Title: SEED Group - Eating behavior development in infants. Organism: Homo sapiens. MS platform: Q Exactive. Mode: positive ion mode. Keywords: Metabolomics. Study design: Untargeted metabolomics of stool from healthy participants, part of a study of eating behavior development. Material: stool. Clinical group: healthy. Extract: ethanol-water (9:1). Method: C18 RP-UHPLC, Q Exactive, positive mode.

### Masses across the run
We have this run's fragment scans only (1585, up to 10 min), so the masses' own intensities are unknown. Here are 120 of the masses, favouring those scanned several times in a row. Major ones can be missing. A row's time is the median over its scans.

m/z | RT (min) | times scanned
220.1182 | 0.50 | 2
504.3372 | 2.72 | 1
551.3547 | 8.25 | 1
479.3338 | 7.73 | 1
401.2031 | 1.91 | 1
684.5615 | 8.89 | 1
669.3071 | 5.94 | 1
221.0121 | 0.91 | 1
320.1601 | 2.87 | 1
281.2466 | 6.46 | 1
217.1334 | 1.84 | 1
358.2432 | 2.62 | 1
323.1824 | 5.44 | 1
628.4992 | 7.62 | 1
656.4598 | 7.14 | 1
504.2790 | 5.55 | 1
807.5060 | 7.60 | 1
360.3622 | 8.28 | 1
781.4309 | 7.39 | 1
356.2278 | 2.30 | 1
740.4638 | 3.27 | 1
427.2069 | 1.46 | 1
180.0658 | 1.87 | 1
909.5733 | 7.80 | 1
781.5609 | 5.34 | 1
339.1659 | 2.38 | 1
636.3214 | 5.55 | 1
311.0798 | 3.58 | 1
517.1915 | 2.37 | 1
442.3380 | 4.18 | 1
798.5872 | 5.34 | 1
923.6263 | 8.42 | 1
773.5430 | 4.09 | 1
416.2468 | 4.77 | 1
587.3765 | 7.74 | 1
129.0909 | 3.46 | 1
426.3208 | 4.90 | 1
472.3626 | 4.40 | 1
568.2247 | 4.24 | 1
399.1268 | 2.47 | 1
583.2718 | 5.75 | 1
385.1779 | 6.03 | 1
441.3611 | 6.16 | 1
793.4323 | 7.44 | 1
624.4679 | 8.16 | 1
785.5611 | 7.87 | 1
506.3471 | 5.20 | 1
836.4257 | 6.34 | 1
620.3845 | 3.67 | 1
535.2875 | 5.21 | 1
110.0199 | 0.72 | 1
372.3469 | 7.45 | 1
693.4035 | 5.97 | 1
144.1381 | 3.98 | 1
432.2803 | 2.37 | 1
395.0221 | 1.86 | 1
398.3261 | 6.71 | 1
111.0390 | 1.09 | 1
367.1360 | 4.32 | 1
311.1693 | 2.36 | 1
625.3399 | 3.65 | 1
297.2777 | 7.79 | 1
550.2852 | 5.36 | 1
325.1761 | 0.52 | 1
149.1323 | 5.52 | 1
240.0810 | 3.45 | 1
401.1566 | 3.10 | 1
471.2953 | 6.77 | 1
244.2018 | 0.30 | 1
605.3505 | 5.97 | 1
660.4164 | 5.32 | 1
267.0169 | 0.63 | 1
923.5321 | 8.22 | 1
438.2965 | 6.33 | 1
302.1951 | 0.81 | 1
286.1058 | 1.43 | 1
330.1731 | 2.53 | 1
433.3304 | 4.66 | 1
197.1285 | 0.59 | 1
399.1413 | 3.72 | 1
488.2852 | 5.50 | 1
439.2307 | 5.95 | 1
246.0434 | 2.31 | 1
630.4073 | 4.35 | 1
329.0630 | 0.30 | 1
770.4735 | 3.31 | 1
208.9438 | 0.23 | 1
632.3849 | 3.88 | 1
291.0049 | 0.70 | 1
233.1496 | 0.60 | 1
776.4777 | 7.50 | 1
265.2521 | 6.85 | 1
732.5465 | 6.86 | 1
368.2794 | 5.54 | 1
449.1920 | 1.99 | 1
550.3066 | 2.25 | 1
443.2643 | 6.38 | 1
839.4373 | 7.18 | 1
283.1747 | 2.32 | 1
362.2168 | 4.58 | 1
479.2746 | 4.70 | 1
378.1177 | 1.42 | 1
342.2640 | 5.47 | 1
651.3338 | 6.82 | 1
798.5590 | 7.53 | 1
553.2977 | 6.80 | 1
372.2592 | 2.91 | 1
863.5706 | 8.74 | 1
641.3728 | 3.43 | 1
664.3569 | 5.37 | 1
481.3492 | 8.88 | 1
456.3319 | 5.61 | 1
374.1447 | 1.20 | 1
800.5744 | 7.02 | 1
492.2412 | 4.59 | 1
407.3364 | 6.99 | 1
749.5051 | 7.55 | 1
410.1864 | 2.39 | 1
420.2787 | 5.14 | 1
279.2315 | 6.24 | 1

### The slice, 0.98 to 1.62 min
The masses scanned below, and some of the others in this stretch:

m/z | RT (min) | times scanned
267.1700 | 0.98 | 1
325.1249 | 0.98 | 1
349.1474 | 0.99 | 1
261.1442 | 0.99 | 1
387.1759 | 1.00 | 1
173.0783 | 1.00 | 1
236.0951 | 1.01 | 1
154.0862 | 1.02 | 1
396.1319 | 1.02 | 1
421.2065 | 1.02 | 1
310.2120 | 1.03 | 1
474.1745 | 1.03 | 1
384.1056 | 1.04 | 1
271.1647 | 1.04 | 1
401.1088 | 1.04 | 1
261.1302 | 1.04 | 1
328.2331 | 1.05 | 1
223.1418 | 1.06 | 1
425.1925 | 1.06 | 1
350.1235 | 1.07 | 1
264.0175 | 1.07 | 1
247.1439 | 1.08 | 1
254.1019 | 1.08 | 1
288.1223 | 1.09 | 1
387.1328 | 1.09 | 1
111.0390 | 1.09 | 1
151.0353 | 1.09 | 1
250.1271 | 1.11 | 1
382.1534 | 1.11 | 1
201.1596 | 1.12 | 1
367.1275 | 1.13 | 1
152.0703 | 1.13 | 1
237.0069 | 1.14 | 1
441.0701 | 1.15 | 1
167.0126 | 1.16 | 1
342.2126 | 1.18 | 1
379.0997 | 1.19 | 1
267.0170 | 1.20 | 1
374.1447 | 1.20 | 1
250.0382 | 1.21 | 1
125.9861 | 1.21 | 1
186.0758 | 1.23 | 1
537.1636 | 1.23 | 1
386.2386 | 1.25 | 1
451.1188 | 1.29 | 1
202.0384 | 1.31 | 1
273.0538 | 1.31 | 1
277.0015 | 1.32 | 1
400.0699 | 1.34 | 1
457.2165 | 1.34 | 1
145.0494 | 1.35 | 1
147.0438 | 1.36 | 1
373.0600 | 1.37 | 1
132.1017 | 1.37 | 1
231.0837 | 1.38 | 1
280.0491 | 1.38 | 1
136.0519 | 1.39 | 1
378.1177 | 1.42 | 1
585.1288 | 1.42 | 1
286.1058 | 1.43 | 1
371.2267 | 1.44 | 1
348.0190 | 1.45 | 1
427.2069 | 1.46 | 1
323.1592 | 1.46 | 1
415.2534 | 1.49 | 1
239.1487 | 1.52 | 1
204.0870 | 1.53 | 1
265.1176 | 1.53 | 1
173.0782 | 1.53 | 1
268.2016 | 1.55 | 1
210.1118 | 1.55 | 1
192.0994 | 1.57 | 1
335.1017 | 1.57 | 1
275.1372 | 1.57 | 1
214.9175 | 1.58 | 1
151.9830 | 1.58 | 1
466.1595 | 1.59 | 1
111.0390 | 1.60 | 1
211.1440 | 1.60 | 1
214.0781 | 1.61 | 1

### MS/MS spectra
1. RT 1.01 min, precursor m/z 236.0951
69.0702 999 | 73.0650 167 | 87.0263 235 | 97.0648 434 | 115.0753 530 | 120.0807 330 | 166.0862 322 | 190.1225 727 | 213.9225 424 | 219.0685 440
Likely formula C9H17NO4S ([M+H]+, ion C9H18NO4S+). Likely class: Carboxylic acids and derivatives.
Chance of each structure for C9H17NO4S [M+H]+:
6-(2-amino-2-carboxyethyl)sulfanylhexanoic acid, NC(CSCCCCCC(=O)O)C(=O)O (0.41)
CCCC(CC(=O)O)SCC(N)C(=O)O (in silico) (0.03)
none of these (0.56)
Fragment ions:
69.0702 C5H9+
73.0650 C4H9O+
87.0263 C4H7S+
97.0648 C6H9O+
115.0753 C6H11O2+
120.0807 C8H10N+
166.0862 C9H12NO2+
219.0685 C9H15O4S+ (loss of NH3)

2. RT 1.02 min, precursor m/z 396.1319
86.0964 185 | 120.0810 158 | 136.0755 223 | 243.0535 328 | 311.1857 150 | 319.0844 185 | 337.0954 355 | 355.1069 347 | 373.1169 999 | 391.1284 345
Low-mass fragments fit 120.0810 C8H10N+, 86.0964 C5H12N+. Commonly read as 120.0810 (phenylalanine immonium), 86.0964 (leucine or isoleucine immonium), though other structures fit.

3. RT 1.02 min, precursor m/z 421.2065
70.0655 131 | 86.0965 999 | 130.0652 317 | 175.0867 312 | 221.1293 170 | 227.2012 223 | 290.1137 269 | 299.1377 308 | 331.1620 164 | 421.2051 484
Low-mass fragments fit 130.0652 C9H8N+, 86.0965 C5H12N+, 70.0655 C4H8N+. Commonly read as 130.0652 (indole methylene), 86.0965 (leucine or isoleucine immonium), though other structures fit.

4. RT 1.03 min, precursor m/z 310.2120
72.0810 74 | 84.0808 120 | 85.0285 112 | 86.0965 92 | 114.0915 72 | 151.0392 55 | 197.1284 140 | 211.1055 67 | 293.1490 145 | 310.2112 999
Likely formula C16H27N3O3 ([M+H]+, ion C16H28N3O3+). This scan alone may not settle the call.
Fragment ions:
72.0810 C4H10N+
84.0808 C5H10N+
85.0285 C4H5O2+
86.0965 C5H12N+
114.0915 C6H12NO+
151.0392 C8H7O3+
197.1284 C10H17N2O2+
310.2112 C16H28N3O3+ (precursor)

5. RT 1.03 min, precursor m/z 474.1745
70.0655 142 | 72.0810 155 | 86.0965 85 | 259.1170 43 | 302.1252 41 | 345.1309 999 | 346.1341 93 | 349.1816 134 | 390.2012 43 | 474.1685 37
Tentatively Folinic acid, Nc1nc(=O)c2c([nH]1)NCC(CNc1ccc(C(=O)NC(CCC(=O)O)C(=O)O)cc1)N2C=O (C20H23N7O7, [M+H]+).
Chance of each structure for C20H23N7O7 [M+H]+:
Folinic acid, Nc1nc(=O)c2c([nH]1)NCC(CNc1ccc(C(=O)NC(CCC(=O)O)C(=O)O)cc1)N2C=O (0.56)
CN1C(=O)c2nc(N)nc(=O)n2CC1CNc1ccc(C(=O)NC(CCC(=O)O)C(=O)O)cc1 (0.09)
Nc1nc(O)c2c(n1)NC(CNc1ccc(C(=O)NC(CCC(=O)O)C(=O)O)cc1)CN2C=O (0.08)
10-Formyltetrahydrofolate, Nc1nc2c(c(=O)[nH]1)NC(CN(C=O)c1ccc(C(=O)NC(CCC(=O)O)C(=O)O)cc1)CN2 (0.07)
none of these (0.20)
Fragment ions:
70.0655 C4H8N+
72.0810 C4H10N+
86.0965 C5H12N+
259.1170 C12H19O6+
302.1252 C14H16N5O3+
345.1309 C15H17N6O4+
474.1685 C20H24N7O7+ (precursor)

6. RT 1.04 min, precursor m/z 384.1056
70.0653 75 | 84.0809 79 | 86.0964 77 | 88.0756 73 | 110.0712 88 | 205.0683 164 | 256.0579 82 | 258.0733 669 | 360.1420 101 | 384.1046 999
Low-mass fragments fit 110.0712 C5H8N3+, 88.0756 C4H10NO+, 86.0964 C5H12N+, 84.0809 C5H10N+, 70.0653 C4H8N+.

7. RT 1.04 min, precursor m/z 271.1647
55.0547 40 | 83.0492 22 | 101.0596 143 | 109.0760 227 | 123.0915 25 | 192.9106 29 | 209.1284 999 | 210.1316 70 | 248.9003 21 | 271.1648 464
Likely formula C13H22N2O4 ([M+H]+, ion C13H23N2O4+). This scan alone may not settle the call.
Fragment ions:
55.0547 C4H7+
101.0596 C5H9O2+
109.0760 C6H9N2+
209.1284 C11H17N2O2+ (loss of C2H6O2)
271.1648 C13H23N2O4+ (precursor)

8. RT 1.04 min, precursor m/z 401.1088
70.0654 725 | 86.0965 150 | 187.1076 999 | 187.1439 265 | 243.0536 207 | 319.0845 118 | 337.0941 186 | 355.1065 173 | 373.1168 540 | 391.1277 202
Mass differences fit CH2O2 + H2O to 337.0941. Low-mass fragments fit 86.0965 C5H12N+, 70.0654 C4H8N+. Commonly read as 70.0654 (proline immonium), though other structures fit.

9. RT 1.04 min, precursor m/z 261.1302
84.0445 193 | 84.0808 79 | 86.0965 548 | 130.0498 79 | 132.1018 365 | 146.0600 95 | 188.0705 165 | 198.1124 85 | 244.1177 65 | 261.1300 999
Low-mass fragments fit 132.1018 C6H14NO2+, 86.0965 C5H12N+. Commonly read as 86.0965 (leucine or isoleucine immonium), though other structures fit.

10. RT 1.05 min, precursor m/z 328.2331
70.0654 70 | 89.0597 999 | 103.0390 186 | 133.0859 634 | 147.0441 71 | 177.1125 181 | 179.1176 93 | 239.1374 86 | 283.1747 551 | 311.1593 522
Likely formula C14H30O7 ([M+NH4]+, ion C14H34NO7+).
Chance of each structure for C14H30O7 [M+NH4]+:
CCOCCOCCOCCOCCOCCOCCO (0.38)
CCC(O)COCCOCCOCCOCCOCCO (0.04)
none of these (0.58)
Fragment ions:
89.0597 C4H9O2+
103.0390 C4H7O3+
177.1125 C8H17O4+
283.1747 C12H27O7+ (loss of C2H7N)

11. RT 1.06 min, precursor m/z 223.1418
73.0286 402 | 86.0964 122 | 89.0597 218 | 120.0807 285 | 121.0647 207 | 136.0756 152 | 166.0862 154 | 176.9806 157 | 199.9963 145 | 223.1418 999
Likely formula C10H20N2O2 ([M+Na]+, ion C10H20N2NaO2+). Another ion of the same compound would help confirm this.
Fragment ions:
73.0286 C3H5O2+
86.0964 C5H12N+
120.0807 C8H10N+
121.0647 C8H9O+
136.0756 C8H10NO+
223.1418 C10H20N2NaO2+ (precursor)

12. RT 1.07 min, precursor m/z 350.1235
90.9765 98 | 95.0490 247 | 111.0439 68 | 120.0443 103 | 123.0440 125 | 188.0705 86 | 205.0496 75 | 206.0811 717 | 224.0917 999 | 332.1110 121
Likely formula C17H19NO7 ([M+H]+, ion C17H20NO7+).
Fragment ions:
95.0490 C6H7O+
111.0439 C6H7O2+
120.0443 C7H6NO+
123.0440 C7H7O2+
188.0705 C11H10NO2+
205.0496 C11H9O4+
206.0811 C11H12NO3+
224.0917 C11H14NO4+

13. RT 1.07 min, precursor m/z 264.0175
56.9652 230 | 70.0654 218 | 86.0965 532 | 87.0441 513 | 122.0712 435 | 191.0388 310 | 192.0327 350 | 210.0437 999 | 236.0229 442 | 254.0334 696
Mass differences fit CO to 236.0229. Low-mass fragments fit 87.0441 C4H7O2+, 70.0654 C4H8N+. Commonly read as 70.0654 (proline immonium), though other structures fit.

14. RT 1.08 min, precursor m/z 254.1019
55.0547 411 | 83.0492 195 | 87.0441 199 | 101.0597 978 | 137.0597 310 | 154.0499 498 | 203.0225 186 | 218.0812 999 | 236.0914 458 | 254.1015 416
Likely formula C12H15NO5 ([M+H]+, ion C12H16NO5+).
Chance of each structure for C12H15NO5 [M+H]+:
CC(CCC(=O)O)Nc1c(O)cccc1C(=O)O (in silico) (0.04)
O=C(O)CCCCNc1c(O)cccc1C(=O)O (in silico) (0.04)
CC(CCC(=O)O)Nc1cc(C(=O)O)ccc1O (in silico) (0.03)
none of these (0.89)
Fragment ions:
55.0547 C4H7+
83.0492 C5H7O+
87.0441 C4H7O2+
101.0597 C5H9O2+
137.0597 C8H9O2+
154.0499 C7H8NO3+
218.0812 C12H12NO3+ (loss of 2 H2O)
236.0914 C12H14NO4+ (loss of H2O)
254.1015 C12H16NO5+ (precursor)

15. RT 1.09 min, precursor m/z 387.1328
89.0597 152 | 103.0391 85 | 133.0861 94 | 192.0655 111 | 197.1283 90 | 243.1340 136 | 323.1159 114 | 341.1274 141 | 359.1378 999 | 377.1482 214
Mass differences fit CO to 359.1378, CH2O2 to 341.1274, CH2O2 + H2O to 323.1159. Low-mass fragments fit 103.0391 C4H7O3+, 89.0597 C4H9O2+. Commonly read as 89.0597 (polyethylene glycol unit), though other structures fit. Tentative formulas, best first: C23H19N2O4+ 0.50; C15H23N4O6S+ 0.12.

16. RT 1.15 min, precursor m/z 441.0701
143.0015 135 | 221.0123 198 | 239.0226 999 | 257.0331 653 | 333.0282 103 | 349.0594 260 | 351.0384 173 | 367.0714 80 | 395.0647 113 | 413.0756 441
Mass differences fit CO to 413.0756, CH2O2 to 395.0647.

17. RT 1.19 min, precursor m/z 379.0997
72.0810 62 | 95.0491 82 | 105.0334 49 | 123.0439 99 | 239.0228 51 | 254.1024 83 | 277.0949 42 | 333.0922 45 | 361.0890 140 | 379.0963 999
Mass differences fit H2O to 361.0890. Low-mass fragments fit 123.0439 C7H7O2+, 95.0491 C6H7O+, 72.0810 C4H10N+.

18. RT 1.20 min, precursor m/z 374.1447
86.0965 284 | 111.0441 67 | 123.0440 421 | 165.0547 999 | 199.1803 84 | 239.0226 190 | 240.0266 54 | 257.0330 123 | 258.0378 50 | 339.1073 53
Composition C16H24NO9+; not identified further. Likely class: Organooxygen compounds.
Fragment ions:
111.0441 C6H7O2+
123.0440 C7H7O2+
165.0547 C9H9O3+
339.1073 C16H19O8+ (loss of H2O + NH3)

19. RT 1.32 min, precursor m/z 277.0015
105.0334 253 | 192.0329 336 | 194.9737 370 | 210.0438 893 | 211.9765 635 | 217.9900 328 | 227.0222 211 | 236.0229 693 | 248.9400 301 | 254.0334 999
No annotation.

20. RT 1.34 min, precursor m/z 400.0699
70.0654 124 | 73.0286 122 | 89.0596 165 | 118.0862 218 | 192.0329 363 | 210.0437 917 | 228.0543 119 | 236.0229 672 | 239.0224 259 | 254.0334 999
Low-mass fragments fit 118.0862 C5H12NO2+, 89.0596 C4H9O2+, 73.0286 C3H5O2+, 70.0654 C4H8N+. Commonly read as 89.0596 (polyethylene glycol unit), though other structures fit. Tentative formulas, best first: C16H18NO9S+ 0.36.

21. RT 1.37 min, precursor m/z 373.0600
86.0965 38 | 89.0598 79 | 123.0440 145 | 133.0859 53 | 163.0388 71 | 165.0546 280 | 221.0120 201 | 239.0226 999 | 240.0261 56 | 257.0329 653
Tentative formulas, best first: C16H13N4O5S+ 0.54. If right, neutral C16H12N4O5S, [M+H]+. Under C16H13N4O5S+: assigned product ions: 257.0329 C8H9N4O4S+, 239.0226 C8H7N4O3S+, 221.0120 C8H5N4O2S+, 165.0546 C9H9O3+, 163.0388 C9H7O3+, 123.0440 C7H7O2+.

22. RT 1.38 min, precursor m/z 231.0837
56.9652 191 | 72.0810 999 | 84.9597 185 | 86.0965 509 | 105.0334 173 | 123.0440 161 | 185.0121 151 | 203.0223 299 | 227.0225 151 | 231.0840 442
Low-mass fragments fit 72.0810 C4H10N+.

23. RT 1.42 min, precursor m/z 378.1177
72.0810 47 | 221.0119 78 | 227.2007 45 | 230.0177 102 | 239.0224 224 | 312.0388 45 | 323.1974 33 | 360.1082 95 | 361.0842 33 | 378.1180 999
Mass differences fit H2O to 360.1082. Low-mass fragments fit 72.0810 C4H10N+.

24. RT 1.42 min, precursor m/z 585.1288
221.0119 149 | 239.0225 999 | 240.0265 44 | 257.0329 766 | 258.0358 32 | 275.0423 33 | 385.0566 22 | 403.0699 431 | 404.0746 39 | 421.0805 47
Tentative formulas, best first: C25H29O14S+ 0.31.

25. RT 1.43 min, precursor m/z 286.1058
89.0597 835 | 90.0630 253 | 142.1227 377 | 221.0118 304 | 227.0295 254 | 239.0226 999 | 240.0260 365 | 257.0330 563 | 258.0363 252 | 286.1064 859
Low-mass fragments fit 142.1227 C8H16NO+, 89.0597 C4H9O2+. Commonly read as 89.0597 (polyethylene glycol unit), though other structures fit.

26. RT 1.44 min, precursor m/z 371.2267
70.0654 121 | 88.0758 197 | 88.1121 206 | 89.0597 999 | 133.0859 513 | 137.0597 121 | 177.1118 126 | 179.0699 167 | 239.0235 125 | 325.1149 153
Low-mass fragments fit 89.0597 C4H9O2+, 88.1121 C5H14N+, 88.0758 C4H10NO+, 70.0654 C4H8N+. Commonly read as 89.0597 (polyethylene glycol unit), though other structures fit.

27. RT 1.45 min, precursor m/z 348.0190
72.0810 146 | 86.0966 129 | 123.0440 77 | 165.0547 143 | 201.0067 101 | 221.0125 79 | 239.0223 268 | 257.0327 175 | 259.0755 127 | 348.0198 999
Best ion formula, uncertain: C11H11N5NaO3S2+. Another ion of the same compound would help confirm this.

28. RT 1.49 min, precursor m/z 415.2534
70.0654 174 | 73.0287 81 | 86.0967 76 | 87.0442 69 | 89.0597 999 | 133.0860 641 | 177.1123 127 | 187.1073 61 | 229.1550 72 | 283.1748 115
Low-mass fragments fit 89.0597 C4H9O2+, 87.0442 C4H7O2+, 86.0967 C5H12N+, 73.0287 C3H5O2+, 70.0654 C4H8N+. Commonly read as 89.0597 (polyethylene glycol unit), 70.0654 (proline immonium), though other structures fit. Tentative formulas, best first: C19H35N4O6+ 0.35.

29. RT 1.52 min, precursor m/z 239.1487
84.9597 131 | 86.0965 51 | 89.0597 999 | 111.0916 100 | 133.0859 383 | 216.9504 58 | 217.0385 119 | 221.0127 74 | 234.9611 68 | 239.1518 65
Likely pentaethylene glycol, OCCOCCOCCOCCOCCO (C10H22O6, [M+H]+). Likely class: Organooxygen compounds.
Chance of each structure for C10H22O6 [M+H]+:
pentaethylene glycol, OCCOCCOCCOCCOCCO (0.82)
none of these (0.18)
Fragment ions:
89.0597 C4H9O2+ from *CCOCCO

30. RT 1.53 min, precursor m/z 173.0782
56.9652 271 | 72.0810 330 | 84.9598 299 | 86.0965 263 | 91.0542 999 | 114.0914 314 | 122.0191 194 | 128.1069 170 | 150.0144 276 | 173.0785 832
Unassigned.

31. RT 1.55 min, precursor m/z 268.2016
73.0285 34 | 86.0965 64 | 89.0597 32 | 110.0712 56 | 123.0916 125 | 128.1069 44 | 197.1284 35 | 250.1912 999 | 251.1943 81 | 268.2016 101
Best ion formula, uncertain: C14H26N3O2+.
Fragment ions:
86.0965 C5H12N+
110.0712 C5H8N3+
123.0916 C7H11N2+
128.1069 C7H14NO+
250.1912 C14H24N3O+ (loss of H2O)
268.2016 C14H26N3O2+ (precursor)

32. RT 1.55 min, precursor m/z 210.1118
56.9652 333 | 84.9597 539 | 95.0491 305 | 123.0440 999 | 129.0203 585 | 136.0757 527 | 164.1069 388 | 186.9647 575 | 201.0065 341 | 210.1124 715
Composition C11H16NO3+; not identified further.

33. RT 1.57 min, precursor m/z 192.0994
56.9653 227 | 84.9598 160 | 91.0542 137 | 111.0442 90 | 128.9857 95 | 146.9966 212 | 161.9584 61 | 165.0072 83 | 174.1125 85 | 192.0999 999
Composition C9H15NNaO2+; not identified further. Another ion of the same compound would help confirm this.

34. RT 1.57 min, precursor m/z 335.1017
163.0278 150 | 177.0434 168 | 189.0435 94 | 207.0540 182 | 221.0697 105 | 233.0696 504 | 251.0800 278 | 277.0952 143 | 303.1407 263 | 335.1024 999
Likely metal adduct ion.

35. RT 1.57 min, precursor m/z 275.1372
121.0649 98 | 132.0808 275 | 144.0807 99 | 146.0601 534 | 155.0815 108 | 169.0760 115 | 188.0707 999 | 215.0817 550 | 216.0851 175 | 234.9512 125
Probably not a sample metabolite as such: calcium adduct ion, CaC9H26NO4Na+.

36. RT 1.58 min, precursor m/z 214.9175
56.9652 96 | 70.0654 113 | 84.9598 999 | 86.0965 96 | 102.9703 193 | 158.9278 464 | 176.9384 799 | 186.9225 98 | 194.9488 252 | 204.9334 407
Likely inorganic or metal-containing ion.

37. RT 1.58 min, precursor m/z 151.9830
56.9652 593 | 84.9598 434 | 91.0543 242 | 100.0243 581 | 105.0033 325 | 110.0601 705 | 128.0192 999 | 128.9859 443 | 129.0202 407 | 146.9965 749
No annotation.

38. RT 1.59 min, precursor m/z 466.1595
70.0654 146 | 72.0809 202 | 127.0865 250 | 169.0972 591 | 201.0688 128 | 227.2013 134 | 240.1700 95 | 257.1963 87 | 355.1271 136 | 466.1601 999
Low-mass fragments fit 169.0972 C8H13N2O2+, 127.0865 C6H11N2O+, 72.0809 C4H10N+, 70.0654 C4H8N+. Commonly read as 70.0654 (proline immonium), though other structures fit. Tentative formulas, best first: C16H28N5O9S+ 0.08.

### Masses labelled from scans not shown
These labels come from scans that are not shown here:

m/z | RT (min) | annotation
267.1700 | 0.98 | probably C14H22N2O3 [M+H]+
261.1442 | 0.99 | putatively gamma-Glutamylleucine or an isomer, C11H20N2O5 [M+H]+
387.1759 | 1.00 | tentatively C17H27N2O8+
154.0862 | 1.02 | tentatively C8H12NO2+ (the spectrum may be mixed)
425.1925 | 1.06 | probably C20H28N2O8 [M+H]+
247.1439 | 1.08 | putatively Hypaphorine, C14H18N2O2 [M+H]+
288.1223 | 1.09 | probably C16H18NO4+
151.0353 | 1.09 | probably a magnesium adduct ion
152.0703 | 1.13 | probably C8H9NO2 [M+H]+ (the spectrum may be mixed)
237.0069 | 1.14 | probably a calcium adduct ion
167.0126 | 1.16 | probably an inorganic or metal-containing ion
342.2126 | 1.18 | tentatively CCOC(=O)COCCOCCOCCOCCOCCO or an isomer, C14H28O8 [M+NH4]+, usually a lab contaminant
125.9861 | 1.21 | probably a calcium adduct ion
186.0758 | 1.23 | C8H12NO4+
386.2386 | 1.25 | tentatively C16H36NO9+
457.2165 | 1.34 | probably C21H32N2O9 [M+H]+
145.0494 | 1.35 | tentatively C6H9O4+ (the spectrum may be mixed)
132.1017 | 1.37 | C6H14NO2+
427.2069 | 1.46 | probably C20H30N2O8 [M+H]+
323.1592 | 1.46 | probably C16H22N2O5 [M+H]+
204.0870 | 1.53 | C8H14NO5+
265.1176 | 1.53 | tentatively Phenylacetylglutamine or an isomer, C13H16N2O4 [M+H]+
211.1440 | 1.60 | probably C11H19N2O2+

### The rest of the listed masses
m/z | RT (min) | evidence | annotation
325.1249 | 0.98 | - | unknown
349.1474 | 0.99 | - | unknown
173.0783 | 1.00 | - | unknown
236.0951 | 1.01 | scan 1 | probably C9H17NO4S [M+H]+
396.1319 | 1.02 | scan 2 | unknown
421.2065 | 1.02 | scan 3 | unknown
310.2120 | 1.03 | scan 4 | probably C16H27N3O3 [M+H]+
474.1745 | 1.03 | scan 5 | tentatively Folinic acid, C20H23N7O7 [M+H]+
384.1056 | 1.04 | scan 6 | unknown
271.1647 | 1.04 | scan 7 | probably C13H22N2O4 [M+H]+
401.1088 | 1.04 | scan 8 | unknown
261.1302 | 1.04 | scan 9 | unknown
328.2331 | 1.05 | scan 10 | probably C14H30O7 [M+NH4]+
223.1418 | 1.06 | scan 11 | probably C10H20N2O2 [M+Na]+
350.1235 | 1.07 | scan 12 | probably C17H19NO7 [M+H]+
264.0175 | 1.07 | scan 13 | unknown
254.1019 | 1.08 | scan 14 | probably C12H15NO5 [M+H]+
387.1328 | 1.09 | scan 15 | unknown
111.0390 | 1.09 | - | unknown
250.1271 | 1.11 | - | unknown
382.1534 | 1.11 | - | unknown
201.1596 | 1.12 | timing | probably [M+H]+ of the molecule that gives 223.1418 (C10H20N2O2)
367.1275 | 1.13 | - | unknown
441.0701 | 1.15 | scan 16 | unknown
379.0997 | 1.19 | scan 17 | unknown
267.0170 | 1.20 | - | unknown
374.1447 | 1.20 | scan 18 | C16H24NO9+
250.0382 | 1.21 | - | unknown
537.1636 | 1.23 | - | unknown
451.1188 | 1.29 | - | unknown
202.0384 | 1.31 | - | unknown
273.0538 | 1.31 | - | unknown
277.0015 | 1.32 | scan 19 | unknown
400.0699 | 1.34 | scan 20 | unknown
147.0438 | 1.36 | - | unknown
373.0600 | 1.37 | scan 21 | unknown
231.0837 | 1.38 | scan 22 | unknown
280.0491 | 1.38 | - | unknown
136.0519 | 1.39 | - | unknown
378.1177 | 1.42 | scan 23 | unknown
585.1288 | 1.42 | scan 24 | unknown
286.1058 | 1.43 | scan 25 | unknown
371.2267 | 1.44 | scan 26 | unknown
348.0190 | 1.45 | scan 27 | tentatively C11H11N5NaO3S2+
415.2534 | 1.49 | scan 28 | unknown
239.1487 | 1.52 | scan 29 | likely pentaethylene glycol, C10H22O6 [M+H]+, usually a lab contaminant
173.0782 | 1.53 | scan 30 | unknown
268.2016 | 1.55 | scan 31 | tentatively C14H26N3O2+
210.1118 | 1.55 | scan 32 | probably C11H16NO3+
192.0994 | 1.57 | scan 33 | probably C9H15NNaO2+
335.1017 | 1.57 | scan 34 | probably a metal adduct ion
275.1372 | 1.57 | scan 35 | probably a calcium adduct ion
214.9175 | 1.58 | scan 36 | probably an inorganic or metal-containing ion
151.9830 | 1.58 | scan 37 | unknown
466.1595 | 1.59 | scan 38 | unknown
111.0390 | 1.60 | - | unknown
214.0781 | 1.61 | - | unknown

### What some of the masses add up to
- At 1.06 min, 2 masses probably come from one molecule, C10H20N2O2: 223.1418 [M+Na]+ and 201.1596 [M+H]+.